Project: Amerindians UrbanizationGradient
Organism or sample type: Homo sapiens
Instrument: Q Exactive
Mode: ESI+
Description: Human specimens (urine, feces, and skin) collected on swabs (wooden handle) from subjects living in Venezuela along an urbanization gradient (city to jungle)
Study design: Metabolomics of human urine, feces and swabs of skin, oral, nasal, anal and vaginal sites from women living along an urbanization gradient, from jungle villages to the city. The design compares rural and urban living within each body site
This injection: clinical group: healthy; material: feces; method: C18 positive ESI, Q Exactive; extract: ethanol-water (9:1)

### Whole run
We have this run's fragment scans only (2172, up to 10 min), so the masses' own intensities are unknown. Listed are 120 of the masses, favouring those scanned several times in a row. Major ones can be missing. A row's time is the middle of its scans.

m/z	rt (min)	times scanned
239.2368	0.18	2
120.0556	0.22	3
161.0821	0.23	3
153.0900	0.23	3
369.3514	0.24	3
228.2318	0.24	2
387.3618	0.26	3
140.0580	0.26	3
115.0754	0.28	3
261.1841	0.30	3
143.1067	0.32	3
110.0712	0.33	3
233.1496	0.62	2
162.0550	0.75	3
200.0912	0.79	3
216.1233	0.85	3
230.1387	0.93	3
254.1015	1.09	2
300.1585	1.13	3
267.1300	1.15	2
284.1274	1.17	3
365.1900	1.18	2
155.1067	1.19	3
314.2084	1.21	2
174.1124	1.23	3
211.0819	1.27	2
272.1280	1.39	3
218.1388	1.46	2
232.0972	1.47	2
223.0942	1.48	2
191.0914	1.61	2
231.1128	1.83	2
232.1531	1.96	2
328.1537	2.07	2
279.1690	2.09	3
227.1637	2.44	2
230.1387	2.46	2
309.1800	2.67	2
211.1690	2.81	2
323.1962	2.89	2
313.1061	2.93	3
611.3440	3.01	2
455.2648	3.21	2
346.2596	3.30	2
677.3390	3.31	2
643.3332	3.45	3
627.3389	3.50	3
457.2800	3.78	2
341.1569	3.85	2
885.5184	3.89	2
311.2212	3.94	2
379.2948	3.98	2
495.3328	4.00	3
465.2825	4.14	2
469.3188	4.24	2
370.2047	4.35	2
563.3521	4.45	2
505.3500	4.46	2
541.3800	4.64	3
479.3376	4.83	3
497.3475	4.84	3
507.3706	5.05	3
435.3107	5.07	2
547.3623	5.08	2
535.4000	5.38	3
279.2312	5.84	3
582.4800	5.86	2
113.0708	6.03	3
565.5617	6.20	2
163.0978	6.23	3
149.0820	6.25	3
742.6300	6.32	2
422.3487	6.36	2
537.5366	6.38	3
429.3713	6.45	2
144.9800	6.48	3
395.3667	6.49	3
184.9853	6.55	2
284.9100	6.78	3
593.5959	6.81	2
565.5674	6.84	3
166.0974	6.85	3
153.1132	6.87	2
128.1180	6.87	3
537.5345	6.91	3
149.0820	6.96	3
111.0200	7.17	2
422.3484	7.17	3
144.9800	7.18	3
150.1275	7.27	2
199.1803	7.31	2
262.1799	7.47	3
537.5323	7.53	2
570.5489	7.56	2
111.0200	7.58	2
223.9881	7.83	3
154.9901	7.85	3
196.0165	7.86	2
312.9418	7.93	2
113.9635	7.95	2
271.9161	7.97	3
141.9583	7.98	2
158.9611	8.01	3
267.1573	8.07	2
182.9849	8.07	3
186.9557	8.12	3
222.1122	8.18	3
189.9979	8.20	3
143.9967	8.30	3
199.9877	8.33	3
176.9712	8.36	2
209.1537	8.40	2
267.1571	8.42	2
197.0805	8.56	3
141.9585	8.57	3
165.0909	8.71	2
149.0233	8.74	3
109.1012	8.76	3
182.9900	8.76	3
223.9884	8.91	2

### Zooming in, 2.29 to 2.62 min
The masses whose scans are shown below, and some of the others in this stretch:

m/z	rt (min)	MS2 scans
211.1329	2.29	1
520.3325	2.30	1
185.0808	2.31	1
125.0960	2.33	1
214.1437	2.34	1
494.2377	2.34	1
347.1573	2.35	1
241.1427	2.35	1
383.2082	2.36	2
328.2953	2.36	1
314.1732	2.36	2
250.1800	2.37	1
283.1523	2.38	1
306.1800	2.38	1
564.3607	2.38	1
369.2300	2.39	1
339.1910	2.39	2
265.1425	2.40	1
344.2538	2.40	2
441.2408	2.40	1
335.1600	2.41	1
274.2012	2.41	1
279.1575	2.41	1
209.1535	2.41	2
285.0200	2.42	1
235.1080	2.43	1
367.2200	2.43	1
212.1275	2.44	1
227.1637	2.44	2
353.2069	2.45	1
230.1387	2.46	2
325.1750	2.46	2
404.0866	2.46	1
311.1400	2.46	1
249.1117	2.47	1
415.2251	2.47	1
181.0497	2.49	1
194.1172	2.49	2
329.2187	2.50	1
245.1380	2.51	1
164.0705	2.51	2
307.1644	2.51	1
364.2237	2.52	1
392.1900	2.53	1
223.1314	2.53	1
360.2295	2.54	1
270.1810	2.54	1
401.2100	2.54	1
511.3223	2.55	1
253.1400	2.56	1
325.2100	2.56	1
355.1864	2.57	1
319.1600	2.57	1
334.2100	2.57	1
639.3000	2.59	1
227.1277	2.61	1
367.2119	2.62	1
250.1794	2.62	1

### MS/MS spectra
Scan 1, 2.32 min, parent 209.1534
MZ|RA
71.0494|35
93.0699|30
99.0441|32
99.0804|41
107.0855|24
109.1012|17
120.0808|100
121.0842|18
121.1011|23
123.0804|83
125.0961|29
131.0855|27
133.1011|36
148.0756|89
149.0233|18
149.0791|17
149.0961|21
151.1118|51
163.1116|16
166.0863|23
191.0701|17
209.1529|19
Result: Losses from the precursor: C2H6O to 163.1116. Fragments with one fitting formula: 151.1118 C10H15O+, 149.0961 C10H13O+, 133.1011 C10H13+, 125.0961 C8H13O+, 123.0804 C8H11O+, 121.1011 C9H13+, 109.1012 C8H13+, 107.0855 C8H11+, 99.0804 C6H11O+, 99.0441 C5H7O2+, 93.0699 C7H9+, 71.0494 C4H7O+. Formula: undetermined. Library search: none.

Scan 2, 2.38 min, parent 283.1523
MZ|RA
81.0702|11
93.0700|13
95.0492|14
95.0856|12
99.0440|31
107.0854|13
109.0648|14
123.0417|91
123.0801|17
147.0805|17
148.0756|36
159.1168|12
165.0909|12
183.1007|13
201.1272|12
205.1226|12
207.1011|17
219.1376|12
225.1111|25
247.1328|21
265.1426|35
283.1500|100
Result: Losses from the precursor: H2O to 265.1426, CH2O2 + H2O to 219.1376. Fragments with one fitting formula: 159.1168 C12H15+, 109.0648 C7H9O+, 107.0854 C8H11+, 99.0440 C5H7O2+, 95.0856 C7H11+, 95.0492 C6H7O+, 93.0700 C7H9+, 81.0702 C6H9+. Formula: undetermined. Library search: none.

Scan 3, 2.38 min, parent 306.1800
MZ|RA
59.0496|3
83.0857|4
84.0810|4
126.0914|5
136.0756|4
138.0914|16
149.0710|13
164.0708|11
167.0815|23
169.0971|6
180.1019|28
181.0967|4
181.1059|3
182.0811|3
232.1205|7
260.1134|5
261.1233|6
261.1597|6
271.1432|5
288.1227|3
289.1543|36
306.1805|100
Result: Ion formula probably C16H24N3O3+. (p = 0.86).
Peak formulas, by exact mass: 59.0496: C3H7O+; 83.0857: C6H11+; 84.0810: C5H10N+; 126.0914: C7H12NO+; 136.0756: C8H10NO+; 138.0914: C8H12NO+; 149.0710: C8H9N2O+; 164.0708: C9H10NO2+; 167.0815: C8H11N2O2+; 169.0971: C8H13N2O2+; 180.1019: C10H14NO2+; 181.0967: C9H13N2O2+; 182.0811: C9H12NO3+; 232.1205: C13H16N2O2+•; 261.1233: C14H17N2O3+ (C2H7N lost); 261.1597: C15H21N2O2+ (CH3NO lost); 271.1432: C16H19N2O2+ (H2O + NH3 lost); 289.1543: C16H21N2O3+ (NH3 lost); 306.1805: C16H24N3O3+ (precursor)

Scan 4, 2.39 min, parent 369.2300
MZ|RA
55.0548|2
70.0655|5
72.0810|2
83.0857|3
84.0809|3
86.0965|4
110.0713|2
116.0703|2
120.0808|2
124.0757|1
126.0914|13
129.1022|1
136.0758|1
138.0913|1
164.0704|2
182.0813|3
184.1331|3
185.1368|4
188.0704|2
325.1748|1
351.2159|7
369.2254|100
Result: Fragments with one fitting formula: 138.0913 C8H12NO+, 136.0758 C8H10NO+, 129.1022 C6H13N2O+, 126.0914 C7H12NO+, 124.0757 C7H10NO+, 120.0808 C8H10N+, 116.0703 C5H10NO2+, 110.0713 C5H8N3+, 86.0965 C5H12N+, 84.0809 C5H10N+, 83.0857 C6H11+, 72.0810 C4H10N+, 70.0655 C4H8N+, 55.0548 C4H7+. Formula: undetermined. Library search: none.

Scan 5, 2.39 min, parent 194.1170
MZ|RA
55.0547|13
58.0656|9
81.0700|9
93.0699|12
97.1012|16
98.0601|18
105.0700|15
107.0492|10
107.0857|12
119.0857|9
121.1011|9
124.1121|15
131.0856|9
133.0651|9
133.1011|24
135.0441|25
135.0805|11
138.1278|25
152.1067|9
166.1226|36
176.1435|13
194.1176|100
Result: Ion formula probably C11H16NO2+. (p = 0.74).
Peak formulas, by exact mass: 55.0547: C4H7+; 58.0656: C3H8N+; 81.0700: C6H9+; 93.0699: C7H9+; 97.1012: C7H13+ (C4H3NO2 lost); 98.0601: C5H8NO+ (C6H8O lost); 105.0700: C8H9+ (C3H7NO2 lost); 107.0492: C7H7O+ (C4H9NO lost); 107.0857: C8H11+ (C3H5NO2 lost); 119.0857: C9H11+ (C2H5NO2 lost); 121.1011: C9H13+ (C2H3NO2 lost); 124.1121: C8H14N+ (C3H2O2 lost); 131.0856: C10H11+ (CH5NO2 lost); 133.0651: C9H9O+ (C2H7NO lost); 133.1011: C10H13+ (CH3NO2 lost); 135.0441: C8H7O2+ (C3H9N lost); 135.0805: C9H11O+ (C2H5NO lost); 138.1278: C9H16N+ (C2O2 lost); 152.1067: C9H14NO+ (C2H2O lost); 166.1226: C10H16NO+ (CO lost); 194.1176: C11H16NO2+ (precursor)

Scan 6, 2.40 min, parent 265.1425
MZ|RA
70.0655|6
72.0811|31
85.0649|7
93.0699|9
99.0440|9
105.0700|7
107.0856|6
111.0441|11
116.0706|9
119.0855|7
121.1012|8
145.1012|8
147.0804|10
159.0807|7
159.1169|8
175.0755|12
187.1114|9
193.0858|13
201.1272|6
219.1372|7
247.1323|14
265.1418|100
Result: Losses from the precursor: H2O to 247.1323, CH2O2 to 219.1372, CH2O2 + H2O to 201.1272, C6H10O4 to 119.0855. Fragments with one fitting formula: 159.1169 C12H15+, 145.1012 C11H13+, 121.1012 C9H13+, 119.0855 C9H11+, 116.0706 C5H10NO2+, 111.0441 C6H7O2+, 107.0856 C8H11+, 105.0700 C8H9+, 99.0440 C5H7O2+, 93.0699 C7H9+, 85.0649 C5H9O+, 72.0811 C4H10N+, 70.0655 C4H8N+. Formula: undetermined. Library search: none.

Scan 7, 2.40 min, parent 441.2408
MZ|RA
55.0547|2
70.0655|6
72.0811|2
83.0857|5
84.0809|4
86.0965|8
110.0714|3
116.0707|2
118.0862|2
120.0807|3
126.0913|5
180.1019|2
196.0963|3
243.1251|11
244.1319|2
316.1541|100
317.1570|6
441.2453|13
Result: Fragments with one fitting formula: 126.0913 C7H12NO+, 86.0965 C5H12N+, 70.0655 C4H8N+. Formula: undetermined. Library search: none.

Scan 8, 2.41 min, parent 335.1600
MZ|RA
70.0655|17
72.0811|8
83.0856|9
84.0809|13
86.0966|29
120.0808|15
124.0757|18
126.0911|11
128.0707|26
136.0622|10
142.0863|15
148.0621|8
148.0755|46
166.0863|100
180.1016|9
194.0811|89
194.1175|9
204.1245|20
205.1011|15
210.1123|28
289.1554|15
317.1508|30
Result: Ion C17H23N2O5+, likely [M+H]+ of C17H22N2O5; structure open. (p = 0.71).
Peak formulas, by exact mass: 70.0655: C4H8N+; 72.0811: C4H10N+; 83.0856: C6H11+; 84.0809: C5H10N+; 86.0966: C5H12N+; 120.0808: C8H10N+; 124.0757: C7H10NO+; 126.0911: C7H12NO+; 128.0707: C6H10NO2+; 142.0863: C7H12NO2+; 148.0755: C9H10NO+; 166.0863: C9H12NO2+; 180.1016: C10H14NO2+; 194.0811: C10H12NO3+; 194.1175: C11H16NO2+; 205.1011: C16H13+; 210.1123: C11H16NO3+; 289.1554: C16H21N2O3+ (CH2O2 lost); 317.1508: C17H21N2O4+ (H2O lost)

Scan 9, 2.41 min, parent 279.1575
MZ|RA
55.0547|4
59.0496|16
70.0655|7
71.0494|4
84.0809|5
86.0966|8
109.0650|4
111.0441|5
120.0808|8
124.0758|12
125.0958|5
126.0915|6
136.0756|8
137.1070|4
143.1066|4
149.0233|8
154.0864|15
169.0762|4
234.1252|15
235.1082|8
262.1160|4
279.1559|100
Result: Fragments with one fitting formula: 143.1066 C8H15O2+, 137.1070 C8H13N2+, 126.0915 C7H12NO+, 120.0808 C8H10N+, 111.0441 C6H7O2+, 109.0650 C7H9O+, 86.0966 C5H12N+, 84.0809 C5H10N+, 71.0494 C4H7O+, 70.0655 C4H8N+, 59.0496 C3H7O+, 55.0547 C4H7+. Ranked ion formulas (unconfirmed): C10H24N4O3P+, score 0.11. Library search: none.

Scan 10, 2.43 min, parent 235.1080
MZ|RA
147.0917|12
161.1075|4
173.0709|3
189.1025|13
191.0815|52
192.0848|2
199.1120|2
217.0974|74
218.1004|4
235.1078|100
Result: Composition C12H15N2O3+; not identified further. (p = 1.00).
Peak formulas, by exact mass: 147.0917: C9H11N2+ (C3H4O3 lost); 161.1075: C10H13N2+ (C2H2O3 lost); 189.1025: C11H13N2O+ (CH2O2 lost); 191.0815: C10H11N2O2+ (C2H4O lost); 217.0974: C12H13N2O2+ (H2O lost); 235.1078: C12H15N2O3+ (precursor)

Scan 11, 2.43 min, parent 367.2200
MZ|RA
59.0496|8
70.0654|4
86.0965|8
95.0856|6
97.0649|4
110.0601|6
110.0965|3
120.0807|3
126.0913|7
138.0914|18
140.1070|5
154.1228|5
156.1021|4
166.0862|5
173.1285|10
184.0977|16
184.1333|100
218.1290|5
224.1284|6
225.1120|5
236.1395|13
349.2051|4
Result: Fragments with one fitting formula: 173.1285 C8H17N2O2+, 154.1228 C9H16NO+, 140.1070 C8H14NO+, 138.0914 C8H12NO+, 126.0913 C7H12NO+, 110.0601 C6H8NO+, 95.0856 C7H11+, 86.0965 C5H12N+, 59.0496 C3H7O+. Formula: undetermined. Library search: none.

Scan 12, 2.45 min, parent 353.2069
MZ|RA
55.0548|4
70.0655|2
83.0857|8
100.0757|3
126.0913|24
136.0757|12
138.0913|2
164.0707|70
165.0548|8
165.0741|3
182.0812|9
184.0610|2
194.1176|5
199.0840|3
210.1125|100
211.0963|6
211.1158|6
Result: Ion formula probably C18H29N2O5+. A better scan would help confirm this. (p = 0.74).
Peak formulas, by exact mass: 55.0548: C4H7+; 83.0857: C6H11+; 126.0913: C7H12NO+; 136.0757: C8H10NO+; 164.0707: C9H10NO2+; 165.0548: C9H9O3+; 182.0812: C9H12NO3+; 194.1176: C11H16NO2+; 210.1125: C11H16NO3+; 211.0963: C11H15O4+

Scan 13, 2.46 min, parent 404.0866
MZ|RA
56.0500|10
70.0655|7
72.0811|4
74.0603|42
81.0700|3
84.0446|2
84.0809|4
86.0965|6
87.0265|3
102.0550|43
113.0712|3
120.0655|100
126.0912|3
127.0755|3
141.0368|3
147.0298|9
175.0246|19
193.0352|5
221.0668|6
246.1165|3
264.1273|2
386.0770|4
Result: Ranked ion formulas (unconfirmed): C16H17F3N3O4S+, score 0.61. The first would be C16H16F3N3O4S as [M+H]+. Assuming C16H17F3N3O4S+: fragment formulas: 386.0770 C16H15F3N3O3S+, 120.0655 C4H10NO3+, 102.0550 C4H8NO2+, 86.0965 C5H12N+, 74.0603 C3H8NO+, 72.0811 C4H10N+, 70.0655 C4H8N+, 56.0500 C3H6N+. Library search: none.

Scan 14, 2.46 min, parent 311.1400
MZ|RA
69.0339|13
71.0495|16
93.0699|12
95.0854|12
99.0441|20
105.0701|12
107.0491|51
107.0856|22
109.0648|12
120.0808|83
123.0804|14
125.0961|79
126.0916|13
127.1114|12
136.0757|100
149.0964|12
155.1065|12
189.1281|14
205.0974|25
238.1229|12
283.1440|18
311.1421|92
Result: Fragments with one fitting formula: 155.1065 C9H15O2+, 149.0964 C10H13O+, 136.0757 C8H10NO+, 126.0916 C7H12NO+, 125.0961 C8H13O+, 123.0804 C8H11O+, 120.0808 C8H10N+, 109.0648 C7H9O+, 107.0856 C8H11+, 107.0491 C7H7O+, 105.0701 C8H9+, 99.0441 C5H7O2+, 95.0854 C7H11+, 93.0699 C7H9+, 71.0495 C4H7O+, 69.0339 C4H5O+. Ranked ion formulas (unconfirmed): C18H19N2O3+, score 0.13. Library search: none.

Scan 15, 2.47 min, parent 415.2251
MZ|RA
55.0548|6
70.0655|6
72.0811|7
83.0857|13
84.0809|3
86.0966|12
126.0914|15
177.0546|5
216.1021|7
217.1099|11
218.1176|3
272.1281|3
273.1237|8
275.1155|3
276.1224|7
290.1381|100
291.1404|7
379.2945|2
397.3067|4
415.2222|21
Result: Ion formula probably C20H35N2O5S+. This ion alone may not settle the call. Some main peaks are unassigned, so the spectrum may be mixed.

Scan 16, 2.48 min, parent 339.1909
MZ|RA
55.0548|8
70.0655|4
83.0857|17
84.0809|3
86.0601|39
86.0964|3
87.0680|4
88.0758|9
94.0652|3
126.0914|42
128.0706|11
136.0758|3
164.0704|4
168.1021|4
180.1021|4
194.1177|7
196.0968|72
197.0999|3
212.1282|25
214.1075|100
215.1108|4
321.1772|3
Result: Ion formula probably C17H27N2O5+. This ion alone may not settle the call. (p = 0.59).
Peak formulas, by exact mass: 55.0548: C4H7+; 83.0857: C6H11+; 86.0601: C4H8NO+; 88.0758: C4H10NO+; 126.0914: C7H12NO+; 128.0706: C6H10NO2+; 194.1177: C11H16NO2+; 196.0968: C10H14NO3+; 212.1282: C11H18NO3+; 214.1075: C10H16NO4+

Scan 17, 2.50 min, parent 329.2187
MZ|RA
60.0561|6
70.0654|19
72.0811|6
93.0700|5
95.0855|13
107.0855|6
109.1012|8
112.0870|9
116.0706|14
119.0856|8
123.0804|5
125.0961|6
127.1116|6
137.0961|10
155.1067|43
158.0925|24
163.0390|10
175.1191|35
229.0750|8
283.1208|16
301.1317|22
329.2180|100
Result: Ion C15H29N4O4+, likely [M+H]+ of C15H28N4O4; structure open. (p = 0.95). Likely class: Carboxylic acids and derivatives.
Peak formulas, by exact mass: 70.0654: C4H8N+; 72.0811: C4H10N+; 93.0700: C7H9+; 95.0855: C7H11+; 107.0855: C8H11+; 109.1012: C8H13+; 112.0870: C5H10N3+; 116.0706: C5H10NO2+; 119.0856: C9H11+; 123.0804: C8H11O+; 125.0961: C8H13O+; 127.1116: C8H15O+; 137.0961: C9H13O+; 155.1067: C9H15O2+; 158.0925: C6H12N3O2+; 163.0390: C9H7O3+; 175.1191: C6H15N4O2+; 329.2180: C15H29N4O4+ (precursor)

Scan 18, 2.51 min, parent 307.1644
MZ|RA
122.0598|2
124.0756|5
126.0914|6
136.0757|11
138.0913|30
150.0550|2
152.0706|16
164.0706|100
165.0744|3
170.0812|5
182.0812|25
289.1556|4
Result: Composition C16H23N2O4+; not identified further. (p = 0.99).
Peak formulas, by exact mass: 124.0756: C7H10NO+; 126.0914: C7H12NO+; 136.0757: C8H10NO+; 138.0913: C8H12NO+; 152.0706: C8H10NO2+; 164.0706: C9H10NO2+; 170.0812: C8H12NO3+; 182.0812: C9H12NO3+; 289.1556: C16H21N2O3+ (H2O lost)

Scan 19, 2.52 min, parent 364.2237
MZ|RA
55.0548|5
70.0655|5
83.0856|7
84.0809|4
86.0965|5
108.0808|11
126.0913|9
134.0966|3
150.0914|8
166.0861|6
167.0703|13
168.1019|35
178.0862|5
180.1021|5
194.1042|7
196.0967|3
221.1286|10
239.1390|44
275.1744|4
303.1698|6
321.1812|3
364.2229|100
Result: Fragments with one fitting formula: 150.0914 C9H12NO+, 134.0966 C9H12N+, 126.0913 C7H12NO+, 108.0808 C7H10N+, 86.0965 C5H12N+, 84.0809 C5H10N+, 83.0856 C6H11+, 70.0655 C4H8N+, 55.0548 C4H7+. Ranked ion formulas (unconfirmed): C19H30N3O4+, score 0.12. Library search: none.

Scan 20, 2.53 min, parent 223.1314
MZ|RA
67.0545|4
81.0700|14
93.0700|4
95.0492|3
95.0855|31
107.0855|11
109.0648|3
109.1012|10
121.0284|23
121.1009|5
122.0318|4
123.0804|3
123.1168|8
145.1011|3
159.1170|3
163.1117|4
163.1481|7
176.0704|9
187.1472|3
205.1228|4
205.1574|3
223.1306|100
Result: Losses from the precursor: C2H4O2 to 163.1117. Fragments with one fitting formula: 163.1481 C12H19+, 163.1117 C11H15O+, 159.1170 C12H15+, 145.1011 C11H13+, 123.1168 C9H15+, 123.0804 C8H11O+, 121.1009 C9H13+, 109.1012 C8H13+, 109.0648 C7H9O+, 107.0855 C8H11+, 95.0855 C7H11+, 95.0492 C6H7O+, 93.0700 C7H9+, 81.0700 C6H9+, 67.0545 C5H7+. Formula: undetermined. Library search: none. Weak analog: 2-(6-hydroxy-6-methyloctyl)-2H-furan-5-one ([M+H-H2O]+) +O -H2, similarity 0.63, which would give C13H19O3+.

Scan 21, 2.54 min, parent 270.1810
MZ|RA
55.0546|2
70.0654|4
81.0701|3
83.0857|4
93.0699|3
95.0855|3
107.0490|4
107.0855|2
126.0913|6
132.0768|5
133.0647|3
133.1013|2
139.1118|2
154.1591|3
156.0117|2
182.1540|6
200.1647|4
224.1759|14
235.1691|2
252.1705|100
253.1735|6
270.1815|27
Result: Ion C13H24N3O3+, likely [M+H]+ of C13H23N3O3; structure open. (p = 0.82).
Peak formulas, by exact mass: 83.0857: C6H11+; 126.0913: C7H12NO+; 132.0768: C4H10N3O2+; 182.1540: C11H20NO+ (C2H4N2O2 lost); 224.1759: C12H22N3O+ (CH2O2 lost); 252.1705: C13H22N3O2+ (H2O lost); 270.1815: C13H24N3O3+ (precursor)

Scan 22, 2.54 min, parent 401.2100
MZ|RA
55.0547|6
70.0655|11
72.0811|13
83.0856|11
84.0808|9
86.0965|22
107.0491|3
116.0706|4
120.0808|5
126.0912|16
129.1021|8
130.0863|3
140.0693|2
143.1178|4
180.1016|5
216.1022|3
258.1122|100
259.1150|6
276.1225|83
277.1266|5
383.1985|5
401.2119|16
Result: Fragments with one fitting formula: 129.1021 C6H13N2O+, 126.0912 C7H12NO+, 120.0808 C8H10N+, 86.0965 C5H12N+, 84.0808 C5H10N+, 83.0856 C6H11+, 72.0811 C4H10N+, 70.0655 C4H8N+, 55.0547 C4H7+. Formula: undetermined. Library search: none.

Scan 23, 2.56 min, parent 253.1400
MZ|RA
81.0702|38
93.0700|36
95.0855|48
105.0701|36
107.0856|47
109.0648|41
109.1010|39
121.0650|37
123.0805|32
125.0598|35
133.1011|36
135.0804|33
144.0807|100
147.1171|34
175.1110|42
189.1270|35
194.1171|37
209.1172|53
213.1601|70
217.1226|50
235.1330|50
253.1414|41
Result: Ion formula probably C9H21N2O6+. This ion alone may not settle the call.

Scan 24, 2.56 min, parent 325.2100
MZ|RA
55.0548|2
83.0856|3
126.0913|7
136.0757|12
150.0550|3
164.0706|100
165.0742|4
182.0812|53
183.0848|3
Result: Fragments with one fitting formula: 126.0913 C7H12NO+. Formula: undetermined. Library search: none.

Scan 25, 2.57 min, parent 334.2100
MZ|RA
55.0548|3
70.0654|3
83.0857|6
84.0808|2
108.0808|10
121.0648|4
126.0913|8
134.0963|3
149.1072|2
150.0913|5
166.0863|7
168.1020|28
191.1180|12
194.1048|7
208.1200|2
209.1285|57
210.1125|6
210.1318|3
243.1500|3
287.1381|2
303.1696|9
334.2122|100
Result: Fragments with one fitting formula: 150.0913 C9H12NO+, 126.0913 C7H12NO+, 121.0648 C8H9O+, 108.0808 C7H10N+, 83.0857 C6H11+, 55.0548 C4H7+. Formula: undetermined. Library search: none.

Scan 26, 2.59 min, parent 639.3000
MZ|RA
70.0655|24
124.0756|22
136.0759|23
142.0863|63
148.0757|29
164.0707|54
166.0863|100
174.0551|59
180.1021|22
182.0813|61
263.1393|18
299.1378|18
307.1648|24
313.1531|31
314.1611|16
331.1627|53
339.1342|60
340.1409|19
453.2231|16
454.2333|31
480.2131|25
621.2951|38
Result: Ion C33H43N4O9+, likely [M+H]+ of C33H42N4O9; structure open. (p = 0.87).
Peak formulas, by exact mass: 70.0655: C4H8N+; 124.0756: C7H10NO+; 136.0759: C8H10NO+; 142.0863: C7H12NO2+; 148.0757: C9H10NO+; 164.0707: C9H10NO2+; 166.0863: C9H12NO2+; 174.0551: C10H8NO2+; 180.1021: C10H14NO2+; 182.0813: C9H12NO3+; 263.1393: C14H19N2O3+; 299.1378: C17H19N2O3+; 307.1648: C16H23N2O4+; 313.1531: C15H23NO6+•; 314.1611: C15H24NO6+; 339.1342: C19H19N2O4+; 340.1409: C19H20N2O4+•; 453.2231: C22H33N2O8+; 454.2333: C25H32N3O5+; 480.2131: C26H30N3O6+

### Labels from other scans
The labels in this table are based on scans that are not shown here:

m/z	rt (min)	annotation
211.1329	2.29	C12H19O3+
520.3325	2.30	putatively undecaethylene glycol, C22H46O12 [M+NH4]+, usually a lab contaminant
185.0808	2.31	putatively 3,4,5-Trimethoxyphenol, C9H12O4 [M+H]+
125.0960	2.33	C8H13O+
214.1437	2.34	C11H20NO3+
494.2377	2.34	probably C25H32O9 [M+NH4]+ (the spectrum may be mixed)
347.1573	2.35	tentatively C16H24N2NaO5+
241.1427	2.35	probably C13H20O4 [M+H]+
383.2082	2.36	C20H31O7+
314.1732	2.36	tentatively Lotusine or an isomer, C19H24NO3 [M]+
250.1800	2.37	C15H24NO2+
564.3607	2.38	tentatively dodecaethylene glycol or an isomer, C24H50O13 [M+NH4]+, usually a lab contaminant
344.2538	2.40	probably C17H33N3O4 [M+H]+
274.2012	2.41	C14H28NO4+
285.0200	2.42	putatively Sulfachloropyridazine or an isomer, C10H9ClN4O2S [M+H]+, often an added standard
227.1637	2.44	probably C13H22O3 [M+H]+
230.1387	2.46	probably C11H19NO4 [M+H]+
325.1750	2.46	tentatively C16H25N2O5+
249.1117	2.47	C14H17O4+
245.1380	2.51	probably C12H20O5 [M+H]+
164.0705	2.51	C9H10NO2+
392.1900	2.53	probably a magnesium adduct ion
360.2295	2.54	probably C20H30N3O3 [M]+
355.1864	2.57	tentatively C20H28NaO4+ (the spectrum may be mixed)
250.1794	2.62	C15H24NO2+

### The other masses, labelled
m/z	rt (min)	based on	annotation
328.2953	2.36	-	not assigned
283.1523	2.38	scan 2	not assigned
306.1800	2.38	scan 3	tentatively C16H24N3O3+
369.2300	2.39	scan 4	not assigned
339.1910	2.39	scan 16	tentatively C17H27N2O5+
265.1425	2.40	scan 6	not assigned
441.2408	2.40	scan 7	not assigned
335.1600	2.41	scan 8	probably C17H22N2O5 [M+H]+
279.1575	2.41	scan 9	not assigned
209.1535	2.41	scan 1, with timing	probably [M+H-H2O]+ of the molecule that gives 227.1637 (C13H22O3)
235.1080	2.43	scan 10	C12H15N2O3+
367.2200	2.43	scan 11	not assigned
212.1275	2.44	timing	probably [M+H-H2O]+ of the molecule that gives 230.1387 (C11H19NO4)
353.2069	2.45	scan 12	tentatively C18H29N2O5+
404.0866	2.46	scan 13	not assigned
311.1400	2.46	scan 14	not assigned
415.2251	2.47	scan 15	tentatively C20H35N2O5S+ (the spectrum may be mixed)
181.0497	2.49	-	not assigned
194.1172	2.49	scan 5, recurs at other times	tentatively C11H16NO2+ (perhaps background, or a peak's tail)
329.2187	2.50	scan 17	probably C15H28N4O4 [M+H]+
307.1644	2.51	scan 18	C16H23N2O4+
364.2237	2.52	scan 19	not assigned
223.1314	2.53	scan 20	not assigned
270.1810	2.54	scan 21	probably C13H23N3O3 [M+H]+
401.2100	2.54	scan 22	not assigned
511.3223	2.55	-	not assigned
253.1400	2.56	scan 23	tentatively C9H21N2O6+
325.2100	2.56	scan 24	not assigned
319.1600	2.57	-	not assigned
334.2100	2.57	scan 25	not assigned
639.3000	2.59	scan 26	probably C33H42N4O9 [M+H]+
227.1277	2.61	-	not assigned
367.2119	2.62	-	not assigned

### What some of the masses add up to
- At 2.44 min, 2 masses probably come from one molecule, C13H22O3: 227.1637 [M+H]+ and 209.1535 [M+H-H2O]+.
- At 2.46 min, 2 masses probably come from one molecule, C11H19NO4: 230.1387 [M+H]+ and 212.1275 [M+H-H2O]+.